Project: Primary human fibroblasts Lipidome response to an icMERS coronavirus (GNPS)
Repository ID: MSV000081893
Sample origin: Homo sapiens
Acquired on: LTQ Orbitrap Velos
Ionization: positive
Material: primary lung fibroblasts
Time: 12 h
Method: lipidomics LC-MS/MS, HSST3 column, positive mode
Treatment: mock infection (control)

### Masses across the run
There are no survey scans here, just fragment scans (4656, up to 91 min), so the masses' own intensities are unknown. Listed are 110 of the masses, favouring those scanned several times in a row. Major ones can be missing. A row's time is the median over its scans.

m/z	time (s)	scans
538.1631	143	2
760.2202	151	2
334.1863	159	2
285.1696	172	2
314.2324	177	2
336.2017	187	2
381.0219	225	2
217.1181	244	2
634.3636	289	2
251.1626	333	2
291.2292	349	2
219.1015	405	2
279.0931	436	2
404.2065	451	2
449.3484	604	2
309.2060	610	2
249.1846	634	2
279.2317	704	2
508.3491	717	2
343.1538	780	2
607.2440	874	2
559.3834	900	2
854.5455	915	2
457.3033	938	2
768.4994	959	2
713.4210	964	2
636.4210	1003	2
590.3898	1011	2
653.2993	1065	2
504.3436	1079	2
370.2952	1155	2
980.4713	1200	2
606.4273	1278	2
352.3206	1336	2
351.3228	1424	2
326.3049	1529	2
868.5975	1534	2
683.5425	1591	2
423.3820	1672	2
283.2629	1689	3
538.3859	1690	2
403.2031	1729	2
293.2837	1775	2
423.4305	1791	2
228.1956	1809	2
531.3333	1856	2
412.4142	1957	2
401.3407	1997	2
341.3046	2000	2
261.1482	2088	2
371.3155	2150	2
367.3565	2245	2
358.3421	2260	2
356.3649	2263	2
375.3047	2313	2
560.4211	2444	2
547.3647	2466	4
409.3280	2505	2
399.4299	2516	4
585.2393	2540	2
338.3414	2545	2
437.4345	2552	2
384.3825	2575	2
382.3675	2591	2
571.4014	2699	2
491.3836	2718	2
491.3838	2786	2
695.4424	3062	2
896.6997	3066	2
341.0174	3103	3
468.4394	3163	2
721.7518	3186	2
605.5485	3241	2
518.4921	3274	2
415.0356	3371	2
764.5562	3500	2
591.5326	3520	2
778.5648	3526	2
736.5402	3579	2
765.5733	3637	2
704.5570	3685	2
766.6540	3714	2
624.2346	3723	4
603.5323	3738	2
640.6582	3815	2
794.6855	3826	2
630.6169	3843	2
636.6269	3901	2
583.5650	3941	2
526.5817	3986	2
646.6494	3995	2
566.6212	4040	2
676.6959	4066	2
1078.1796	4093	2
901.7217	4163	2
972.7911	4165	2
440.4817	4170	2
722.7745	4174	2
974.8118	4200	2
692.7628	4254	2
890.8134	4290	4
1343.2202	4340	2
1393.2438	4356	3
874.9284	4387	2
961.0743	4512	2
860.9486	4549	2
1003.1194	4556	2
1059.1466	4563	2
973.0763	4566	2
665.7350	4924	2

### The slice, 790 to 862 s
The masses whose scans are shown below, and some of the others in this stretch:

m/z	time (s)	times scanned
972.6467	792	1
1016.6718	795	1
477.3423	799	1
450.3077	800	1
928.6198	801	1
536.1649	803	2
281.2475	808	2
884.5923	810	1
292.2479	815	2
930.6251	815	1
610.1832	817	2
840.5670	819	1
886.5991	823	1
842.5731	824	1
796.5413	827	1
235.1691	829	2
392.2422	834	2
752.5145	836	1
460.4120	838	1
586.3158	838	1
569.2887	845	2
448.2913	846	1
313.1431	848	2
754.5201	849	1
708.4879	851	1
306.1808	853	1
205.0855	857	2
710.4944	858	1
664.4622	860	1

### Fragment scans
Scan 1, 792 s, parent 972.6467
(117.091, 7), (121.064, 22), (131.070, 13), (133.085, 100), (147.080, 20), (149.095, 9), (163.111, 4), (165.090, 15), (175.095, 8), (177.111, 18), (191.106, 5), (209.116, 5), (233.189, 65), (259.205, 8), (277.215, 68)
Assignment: Likely formula C48H90O18 ([M+NH4]+, ion C48H94NO18+). Estimated probability 0.71.
Peak assignments: m/z 117.091 C6H13O2+; m/z 121.064 C8H9O+; m/z 131.070 C6H11O3+; m/z 133.085 C6H13O3+; m/z 147.080 C10H11O+; m/z 149.095 C10H13O+; m/z 163.111 C11H15O+; m/z 165.090 C10H13O2+; m/z 175.095 C8H15O4+; m/z 177.111 C8H17O4+; m/z 191.106 C12H15O2+; m/z 209.116 C12H17O3+; m/z 233.189 C16H25O+; m/z 259.205 C18H27O+; m/z 277.215 C18H29O2+
Possible structures for C48H90O18 [M+NH4]+ (probability): CC(C)(C)CC(C)(C)c1ccc(OCCOCCOCCOCCOCCOCCOCCOCCOCCOCCOCCOCCOCCOCCOCCOCCOCCO)cc1 (20%); CCCCCCCCc1ccc(OCCOCCOCCOCCOCCOCCOCCOCCOCCOCCOCCOCCOCCOCCOCCOCCOCCO)cc1 (18%); something else (62%)

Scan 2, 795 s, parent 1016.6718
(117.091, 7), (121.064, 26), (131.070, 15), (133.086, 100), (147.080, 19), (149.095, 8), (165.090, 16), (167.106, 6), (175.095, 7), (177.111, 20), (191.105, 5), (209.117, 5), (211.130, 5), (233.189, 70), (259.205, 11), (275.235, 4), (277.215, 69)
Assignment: Likely formula C50H94O19 ([M+NH4]+, ion C50H98NO19+). Estimated probability 0.73.
Peak assignments: m/z 117.091 C6H13O2+; m/z 121.064 C8H9O+; m/z 131.070 C6H11O3+; m/z 133.086 C6H13O3+; m/z 147.080 C10H11O+; m/z 149.095 C10H13O+; m/z 165.090 C10H13O2+; m/z 167.106 C10H15O2+; m/z 175.095 C8H15O4+; m/z 177.111 C8H17O4+; m/z 191.105 C12H15O2+; m/z 209.117 C12H17O3+; m/z 233.189 C16H25O+; m/z 259.205 C18H27O+; m/z 275.235 C19H31O+; m/z 277.215 C18H29O2+
Possible structures for C50H94O19 [M+NH4]+ (probability): CC(C)(C)CC(C)(C)c1ccc(OCCOCCOCCOCCOCCOCCOCCOCCOCCOCCOCCOCCOCCOCCOCCOCCOCCOCCO)cc1 (18%); CCCCCCCCc1ccc(OCCOCCOCCOCCOCCOCCOCCOCCOCCOCCOCCOCCOCCOCCOCCOCCOCCOCCO)cc1 (18%); something else (64%)

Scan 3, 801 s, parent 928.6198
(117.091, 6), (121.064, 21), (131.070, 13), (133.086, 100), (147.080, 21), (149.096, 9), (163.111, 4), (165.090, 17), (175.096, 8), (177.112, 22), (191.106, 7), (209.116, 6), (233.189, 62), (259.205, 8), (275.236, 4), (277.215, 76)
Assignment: Likely formula C46H86O17 ([M+NH4]+, ion C46H90NO17+). Estimated probability 0.76.
Peak assignments: m/z 117.091 C6H13O2+; m/z 121.064 C8H9O+; m/z 131.070 C6H11O3+; m/z 133.086 C6H13O3+; m/z 147.080 C10H11O+; m/z 149.096 C10H13O+; m/z 163.111 C11H15O+; m/z 165.090 C10H13O2+; m/z 175.096 C8H15O4+; m/z 177.112 C8H17O4+; m/z 191.106 C12H15O2+; m/z 209.116 C12H17O3+; m/z 233.189 C16H25O+; m/z 259.205 C18H27O+; m/z 275.236 C19H31O+; m/z 277.215 C18H29O2+
Possible structures for C46H86O17 [M+NH4]+ (probability): CC(C)(C)CC(C)(C)c1ccc(OCCOCCOCCOCCOCCOCCOCCOCCOCCOCCOCCOCCOCCOCCOCCOCCO)cc1 (27%); CCCCCCCCc1ccc(OCCOCCOCCOCCOCCOCCOCCOCCOCCOCCOCCOCCOCCOCCOCCOCCO)cc1 (13%); something else (60%)

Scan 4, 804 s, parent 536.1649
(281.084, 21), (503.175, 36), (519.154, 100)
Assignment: Reads as siloxane background ion. A better scan would help confirm this. Estimated probability 0.93.

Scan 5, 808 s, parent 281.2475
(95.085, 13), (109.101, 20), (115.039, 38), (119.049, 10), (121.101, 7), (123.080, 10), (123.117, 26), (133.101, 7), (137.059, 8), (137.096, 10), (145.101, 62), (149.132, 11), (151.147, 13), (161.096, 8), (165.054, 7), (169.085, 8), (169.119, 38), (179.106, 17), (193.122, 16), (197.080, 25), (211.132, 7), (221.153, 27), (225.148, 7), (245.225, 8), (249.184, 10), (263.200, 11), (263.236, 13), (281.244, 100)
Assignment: Best ion formula, uncertain: C18H33O2+.

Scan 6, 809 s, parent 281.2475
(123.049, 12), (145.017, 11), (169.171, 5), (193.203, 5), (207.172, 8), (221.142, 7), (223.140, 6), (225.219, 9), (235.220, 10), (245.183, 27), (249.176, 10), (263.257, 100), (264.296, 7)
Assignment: Best ion formula, uncertain: C18H33O2+. A better scan would help confirm this. Much of the strong signal is not assigned to this ion.

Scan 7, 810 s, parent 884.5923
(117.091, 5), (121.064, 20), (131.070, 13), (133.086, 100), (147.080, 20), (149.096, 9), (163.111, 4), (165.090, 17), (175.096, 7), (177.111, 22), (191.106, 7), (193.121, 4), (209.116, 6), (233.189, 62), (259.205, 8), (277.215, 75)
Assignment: Likely formula C44H82O16 ([M+NH4]+, ion C44H86NO16+). Estimated probability 0.72.
Peak assignments: m/z 117.091 C6H13O2+; m/z 121.064 C8H9O+; m/z 131.070 C6H11O3+; m/z 133.086 C6H13O3+; m/z 147.080 C10H11O+; m/z 149.096 C10H13O+; m/z 163.111 C11H15O+; m/z 165.090 C10H13O2+; m/z 175.096 C8H15O4+; m/z 177.111 C8H17O4+; m/z 191.106 C12H15O2+; m/z 193.121 C12H17O2+; m/z 209.116 C12H17O3+; m/z 233.189 C16H25O+; m/z 259.205 C18H27O+; m/z 277.215 C18H29O2+
Possible structures for C44H82O16 [M+NH4]+ (probability): CC(C)(C)CC(C)(C)c1ccc(OCCOCCOCCOCCOCCOCCOCCOCCOCCOCCOCCOCCOCCOCCOCCO)cc1 (24%); CCCCCCCCc1ccc(OCCOCCOCCOCCOCCOCCOCCOCCOCCOCCOCCOCCOCCOCCOCCO)cc1 (12%); something else (64%)

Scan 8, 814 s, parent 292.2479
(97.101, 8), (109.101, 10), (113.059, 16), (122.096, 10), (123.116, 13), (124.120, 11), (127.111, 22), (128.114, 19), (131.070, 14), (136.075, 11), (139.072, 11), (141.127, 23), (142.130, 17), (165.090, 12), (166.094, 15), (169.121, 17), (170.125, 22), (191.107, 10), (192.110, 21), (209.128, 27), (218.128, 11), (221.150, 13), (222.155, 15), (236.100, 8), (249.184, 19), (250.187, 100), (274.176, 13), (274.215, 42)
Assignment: Unassigned.

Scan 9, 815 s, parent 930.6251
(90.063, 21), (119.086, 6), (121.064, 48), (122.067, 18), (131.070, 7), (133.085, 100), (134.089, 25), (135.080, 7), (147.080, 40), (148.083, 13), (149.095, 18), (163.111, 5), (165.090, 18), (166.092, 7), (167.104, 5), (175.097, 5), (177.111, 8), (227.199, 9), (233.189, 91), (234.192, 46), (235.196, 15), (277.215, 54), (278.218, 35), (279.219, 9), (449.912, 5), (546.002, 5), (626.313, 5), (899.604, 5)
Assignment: Best ion formula, uncertain: C46H90NO17+. The selected precursor is its M+2 isotope peak. Estimated probability 0.62.

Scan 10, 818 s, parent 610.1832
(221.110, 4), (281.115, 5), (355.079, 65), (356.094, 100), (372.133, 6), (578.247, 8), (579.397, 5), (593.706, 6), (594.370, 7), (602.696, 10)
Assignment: Reads as siloxane background ion. A better scan would help confirm this. Estimated probability 0.93.

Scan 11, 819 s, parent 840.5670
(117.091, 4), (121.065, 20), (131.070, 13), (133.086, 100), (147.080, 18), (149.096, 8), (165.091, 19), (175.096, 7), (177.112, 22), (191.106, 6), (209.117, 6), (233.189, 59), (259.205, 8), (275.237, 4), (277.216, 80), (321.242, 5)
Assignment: Tentatively Triton X-100.14, CC(C)(C)CC(C)(C)c1ccc(OCCOCCOCCOCCOCCOCCOCCOCCOCCOCCOCCOCCOCCOCCO)cc1 or a related isomer (C42H78O15, [M+NH4]+). Estimated probability 0.51.
Peak assignments: m/z 117.091 C6H13O2+; m/z 121.065 C8H9O+; m/z 131.070 C6H11O3+; m/z 133.086 C6H13O3+; m/z 147.080 C10H11O+; m/z 149.096 C10H13O+; m/z 165.091 C10H13O2+; m/z 175.096 C8H15O4+; m/z 177.112 C8H17O4+; m/z 191.106 C12H15O2+; m/z 209.117 C12H17O3+; m/z 233.189 C16H25O+; m/z 259.205 C18H27O+; m/z 275.237 C19H31O+; m/z 277.216 C18H29O2+; m/z 321.242 C20H33O3+
Possible structures for C42H78O15 [M+NH4]+ (probability): Triton X-100.14, CC(C)(C)CC(C)(C)c1ccc(OCCOCCOCCOCCOCCOCCOCCOCCOCCOCCOCCOCCOCCOCCO)cc1 (27%); CCCCCCCCc1ccc(OCCOCCOCCOCCOCCOCCOCCOCCOCCOCCOCCOCCOCCOCCO)cc1 (15%); something else (58%)

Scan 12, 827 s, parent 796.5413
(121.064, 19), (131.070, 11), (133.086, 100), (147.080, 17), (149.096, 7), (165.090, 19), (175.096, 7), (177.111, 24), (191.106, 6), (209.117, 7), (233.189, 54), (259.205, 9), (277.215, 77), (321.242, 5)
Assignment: Tentatively Triton X-100.13, CC(C)(C)CC(C)(C)c1ccc(OCCOCCOCCOCCOCCOCCOCCOCCOCCOCCOCCOCCOCCO)cc1 or a related isomer (C40H74O14, [M+NH4]+). Estimated probability 0.51.
Peak assignments: m/z 121.064 C8H9O+; m/z 131.070 C6H11O3+; m/z 133.086 C6H13O3+; m/z 147.080 C10H11O+; m/z 149.096 C10H13O+; m/z 165.090 C10H13O2+; m/z 175.096 C8H15O4+; m/z 177.111 C8H17O4+; m/z 191.106 C12H15O2+; m/z 209.117 C12H17O3+; m/z 233.189 C16H25O+; m/z 259.205 C18H27O+; m/z 277.215 C18H29O2+; m/z 321.242 C20H33O3+
Possible structures for C40H74O14 [M+NH4]+ (probability): Triton X-100.13, CC(C)(C)CC(C)(C)c1ccc(OCCOCCOCCOCCOCCOCCOCCOCCOCCOCCOCCOCCOCCO)cc1 (28%); CCCCCCCCc1ccc(OCCOCCOCCOCCOCCOCCOCCOCCOCCOCCOCCOCCOCCO)cc1 (13%); something else (59%)

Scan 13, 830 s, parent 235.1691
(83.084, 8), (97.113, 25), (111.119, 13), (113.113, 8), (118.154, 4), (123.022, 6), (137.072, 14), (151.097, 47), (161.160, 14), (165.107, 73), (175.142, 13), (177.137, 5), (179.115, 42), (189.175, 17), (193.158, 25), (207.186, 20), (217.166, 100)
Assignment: The ion is C15H23O2+. A better scan would help confirm this. Much of the strong signal is not assigned to this ion.

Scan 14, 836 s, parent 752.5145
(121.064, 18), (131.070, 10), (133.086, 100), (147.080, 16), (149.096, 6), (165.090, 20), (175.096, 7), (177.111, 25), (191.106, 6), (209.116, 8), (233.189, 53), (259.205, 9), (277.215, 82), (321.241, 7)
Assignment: Tentatively CC(C)(C)CC(C)(C)c1ccc(OCCOCCOCCOCCOCCOCCOCCOCCOCCOCCOCCOCCO)cc1 or a related isomer (C38H70O13, [M+NH4]+). Estimated probability 0.51.
Peak assignments: m/z 121.064 C8H9O+; m/z 131.070 C6H11O3+; m/z 133.086 C6H13O3+; m/z 147.080 C10H11O+; m/z 149.096 C10H13O+; m/z 165.090 C10H13O2+; m/z 175.096 C8H15O4+; m/z 177.111 C8H17O4+; m/z 191.106 C12H15O2+; m/z 209.116 C12H17O3+; m/z 233.189 C16H25O+; m/z 259.205 C18H27O+; m/z 277.215 C18H29O2+; m/z 321.241 C20H33O3+
Possible structures for C38H70O13 [M+NH4]+ (probability): CC(C)(C)CC(C)(C)c1ccc(OCCOCCOCCOCCOCCOCCOCCOCCOCCOCCOCCOCCO)cc1 (25%); CCCCCCCCc1ccc(OCCOCCOCCOCCOCCOCCOCCOCCOCCOCCOCCOCCO)cc1 (17%); something else (58%)

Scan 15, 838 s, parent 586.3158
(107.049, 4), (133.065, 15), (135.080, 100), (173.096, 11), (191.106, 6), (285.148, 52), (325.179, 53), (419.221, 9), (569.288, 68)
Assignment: The ion is C36H44NO6+. Estimated probability 0.98. Class: Benzene and substituted derivatives.
Peak assignments: m/z 107.049 C7H7O+; m/z 133.065 C9H9O+; m/z 135.080 C9H11O+; m/z 173.096 C12H13O+; m/z 191.106 C12H15O2+; m/z 285.148 C18H21O3+; m/z 325.179 C21H25O3+; m/z 419.221 C27H31O4+; m/z 569.288 C36H41O6+ (loss of NH3)

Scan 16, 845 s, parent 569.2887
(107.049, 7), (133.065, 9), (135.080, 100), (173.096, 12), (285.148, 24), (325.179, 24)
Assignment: Tentatively CC(C)(c1ccc(O)cc1)c1ccc(OCC(O)COc2ccc(C(C)(C)c3ccc(OCC4CO4)cc3)cc2)cc1 or a related isomer (C36H40O6, [M+H]+). Estimated probability 0.51. Class: Benzene and substituted derivatives.
Peak assignments: m/z 107.049 C7H7O+; m/z 133.065 C9H9O+; m/z 135.080 C9H11O+; m/z 173.096 C12H13O+; m/z 285.148 C18H21O3+; m/z 325.179 C21H25O3+

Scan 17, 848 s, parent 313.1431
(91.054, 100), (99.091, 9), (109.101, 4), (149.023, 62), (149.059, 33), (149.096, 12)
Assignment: Tentatively Benzyl butyl phthalate, CCCCOC(=O)c1ccccc1C(=O)OCc1ccccc1 or a related isomer (C19H20O4, [M+H]+). Estimated probability 0.69. Class: Benzene and substituted derivatives.
Peak assignments: m/z 91.054 C7H7+; m/z 109.101 C8H13+; m/z 149.023 C8H5O3+; m/z 149.059 C9H9O2+; m/z 149.096 C10H13O+
Possible structures for C19H20O4 [M+H]+ (probability): Benzyl butyl phthalate, CCCCOC(=O)c1ccccc1C(=O)OCc1ccccc1 (35%); something else (65%)

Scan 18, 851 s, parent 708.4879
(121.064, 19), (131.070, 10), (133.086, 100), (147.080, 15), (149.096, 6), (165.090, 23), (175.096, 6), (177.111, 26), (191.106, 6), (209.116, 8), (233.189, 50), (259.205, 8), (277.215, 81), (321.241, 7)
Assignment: Likely formula C36H66O12 ([M+NH4]+, ion C36H70NO12+). Estimated probability 0.90.
Peak assignments: m/z 121.064 C8H9O+; m/z 131.070 C6H11O3+; m/z 133.086 C6H13O3+; m/z 147.080 C10H11O+; m/z 149.096 C10H13O+; m/z 165.090 C10H13O2+; m/z 175.096 C8H15O4+; m/z 177.111 C8H17O4+; m/z 191.106 C12H15O2+; m/z 209.116 C12H17O3+; m/z 233.189 C16H25O+; m/z 259.205 C18H27O+; m/z 277.215 C18H29O2+; m/z 321.241 C20H33O3+
Possible structures for C36H66O12 [M+NH4]+ (probability): Octoxynol-11, CC(C)(C)CC(C)(C)c1ccc(OCCOCCOCCOCCOCCOCCOCCOCCOCCOCCOCCO)cc1 (27%); CCCCCCCCc1ccc(OCCOCCOCCOCCOCCOCCOCCOCCOCCOCCOCCO)cc1 (20%); something else (53%)

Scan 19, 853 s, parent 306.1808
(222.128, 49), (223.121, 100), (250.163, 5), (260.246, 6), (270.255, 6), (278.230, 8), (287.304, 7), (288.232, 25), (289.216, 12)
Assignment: Tentative formulas, best first: C16H24N3O3+, score 0.25.

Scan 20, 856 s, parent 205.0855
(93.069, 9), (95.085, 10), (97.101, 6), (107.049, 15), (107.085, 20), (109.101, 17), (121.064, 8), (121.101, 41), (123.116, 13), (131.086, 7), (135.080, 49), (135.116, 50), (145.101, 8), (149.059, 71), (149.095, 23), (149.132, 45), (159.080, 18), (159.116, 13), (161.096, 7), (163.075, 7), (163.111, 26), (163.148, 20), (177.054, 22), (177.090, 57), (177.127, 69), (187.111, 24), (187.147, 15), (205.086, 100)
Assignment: Best ion formula, uncertain: C12H13O3+. Estimated probability 0.62.
Peak assignments: m/z 93.069 C7H9+; m/z 107.049 C7H7O+ (loss of C5H6O2); m/z 107.085 C8H11+ (loss of C4H2O3); m/z 121.064 C8H9O+ (loss of C4H4O2); m/z 121.101 C9H13+ (loss of C3O3); m/z 131.086 C10H11+ (loss of C2H2O3); m/z 135.080 C9H11O+ (loss of C3H2O2); m/z 149.059 C9H9O2+ (loss of C3H4O); m/z 149.095 C10H13O+ (loss of C2O2); m/z 159.080 C11H11O+ (loss of CH2O2); m/z 161.096 C11H13O+ (loss of CO2); m/z 163.075 C10H11O2+ (loss of C2H2O); m/z 177.054 C10H9O3+ (loss of C2H4); m/z 177.090 C11H13O2+ (loss of CO); m/z 205.086 C12H13O3+ precursor
Possible structures for C12H14O4 [M+H-H2O]+ (probability): 4-(4-ethoxyphenyl)-4-oxobutanoic acid, CCOc1ccc(C(=O)CCC(=O)O)cc1 (17%); something else (83%)

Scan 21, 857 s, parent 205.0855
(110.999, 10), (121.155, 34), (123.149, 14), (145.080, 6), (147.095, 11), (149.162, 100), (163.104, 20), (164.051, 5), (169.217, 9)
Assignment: Best ion formula, uncertain: C12H13O3+. A better scan would help confirm this. Much of the strong signal is not assigned to this ion.

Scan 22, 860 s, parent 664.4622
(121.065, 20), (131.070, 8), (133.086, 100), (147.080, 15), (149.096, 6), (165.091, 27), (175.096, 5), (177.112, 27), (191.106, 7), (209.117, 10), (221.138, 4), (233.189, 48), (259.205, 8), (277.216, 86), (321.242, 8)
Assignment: Tentatively Oxtoxynol-10, CC(C)(C)CC(C)(C)c1ccc(OCCOCCOCCOCCOCCOCCOCCOCCOCCOCCO)cc1 or a related isomer (C34H62O11, [M+NH4]+). Estimated probability 0.51. Class: Benzene and substituted derivatives.
Peak assignments: m/z 121.065 C8H9O+; m/z 131.070 C6H11O3+; m/z 133.086 C6H13O3+; m/z 147.080 C10H11O+; m/z 149.096 C10H13O+; m/z 165.091 C10H13O2+; m/z 175.096 C8H15O4+; m/z 177.112 C8H17O4+; m/z 191.106 C12H15O2+; m/z 209.117 C12H17O3+; m/z 221.138 C10H21O5+; m/z 233.189 C16H25O+; m/z 259.205 C18H27O+; m/z 277.216 C18H29O2+; m/z 321.242 C20H33O3+
Possible structures for C34H62O11 [M+NH4]+ (probability): Oxtoxynol-10, CC(C)(C)CC(C)(C)c1ccc(OCCOCCOCCOCCOCCOCCOCCOCCOCCOCCO)cc1 (29%); CCCCCCCCc1ccc(OCCOCCOCCOCCOCCOCCOCCOCCOCCOCCO)cc1 (9%); CCCCCC(C)(C)c1ccc(OCCOCCOCCOCCOCCOCCOCCOCCOCCOCCO)cc1 (3%); something else (59%)

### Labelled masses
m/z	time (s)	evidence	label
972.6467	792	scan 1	probably C48H90O18 [M+NH4]+
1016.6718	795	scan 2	probably C50H94O19 [M+NH4]+
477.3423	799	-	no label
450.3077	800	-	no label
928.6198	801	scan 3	probably C46H86O17 [M+NH4]+
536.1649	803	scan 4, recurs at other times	probably a siloxane background ion (perhaps background, or a peak's tail)
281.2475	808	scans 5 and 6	tentatively C18H33O2+
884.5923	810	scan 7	probably C44H82O16 [M+NH4]+
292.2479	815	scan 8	no label
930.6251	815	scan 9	perhaps an isotope peak of C46H90NO17+
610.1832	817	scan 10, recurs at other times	probably a siloxane background ion (perhaps background, or a peak's tail)
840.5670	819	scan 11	tentatively Triton X-100.14 or an isomer, C42H78O15 [M+NH4]+, usually a lab contaminant
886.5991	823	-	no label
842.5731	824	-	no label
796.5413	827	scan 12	tentatively Triton X-100.13 or an isomer, C40H74O14 [M+NH4]+, usually a lab contaminant
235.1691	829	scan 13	probably C15H23O2+ (the spectrum may be mixed)
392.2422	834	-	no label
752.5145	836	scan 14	tentatively CC(C)(C)CC(C)(C)c1ccc(OCCOCCOCCOCCOCCOCCOCCOCCOCCOCCOCCOCCO)cc1 or an isomer, C38H70O13 [M+NH4]+, usually a lab contaminant
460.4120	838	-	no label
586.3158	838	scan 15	C36H44NO6+
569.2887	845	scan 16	tentatively CC(C)(c1ccc(O)cc1)c1ccc(OCC(O)COc2ccc(C(C)(C)c3ccc(OCC4CO4)cc3)cc2)cc1 or an isomer, C36H40O6 [M+H]+, usually a lab contaminant
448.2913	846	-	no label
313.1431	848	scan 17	tentatively Benzyl butyl phthalate or an isomer, C19H20O4 [M+H]+, usually a lab contaminant
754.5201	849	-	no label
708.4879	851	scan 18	probably C36H66O12 [M+NH4]+
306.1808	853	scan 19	no label
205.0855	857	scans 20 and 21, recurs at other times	tentatively C12H13O3+ (perhaps background, or a peak's tail)
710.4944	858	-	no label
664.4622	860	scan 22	tentatively Oxtoxynol-10 or an isomer, C34H62O11 [M+NH4]+, usually a lab contaminant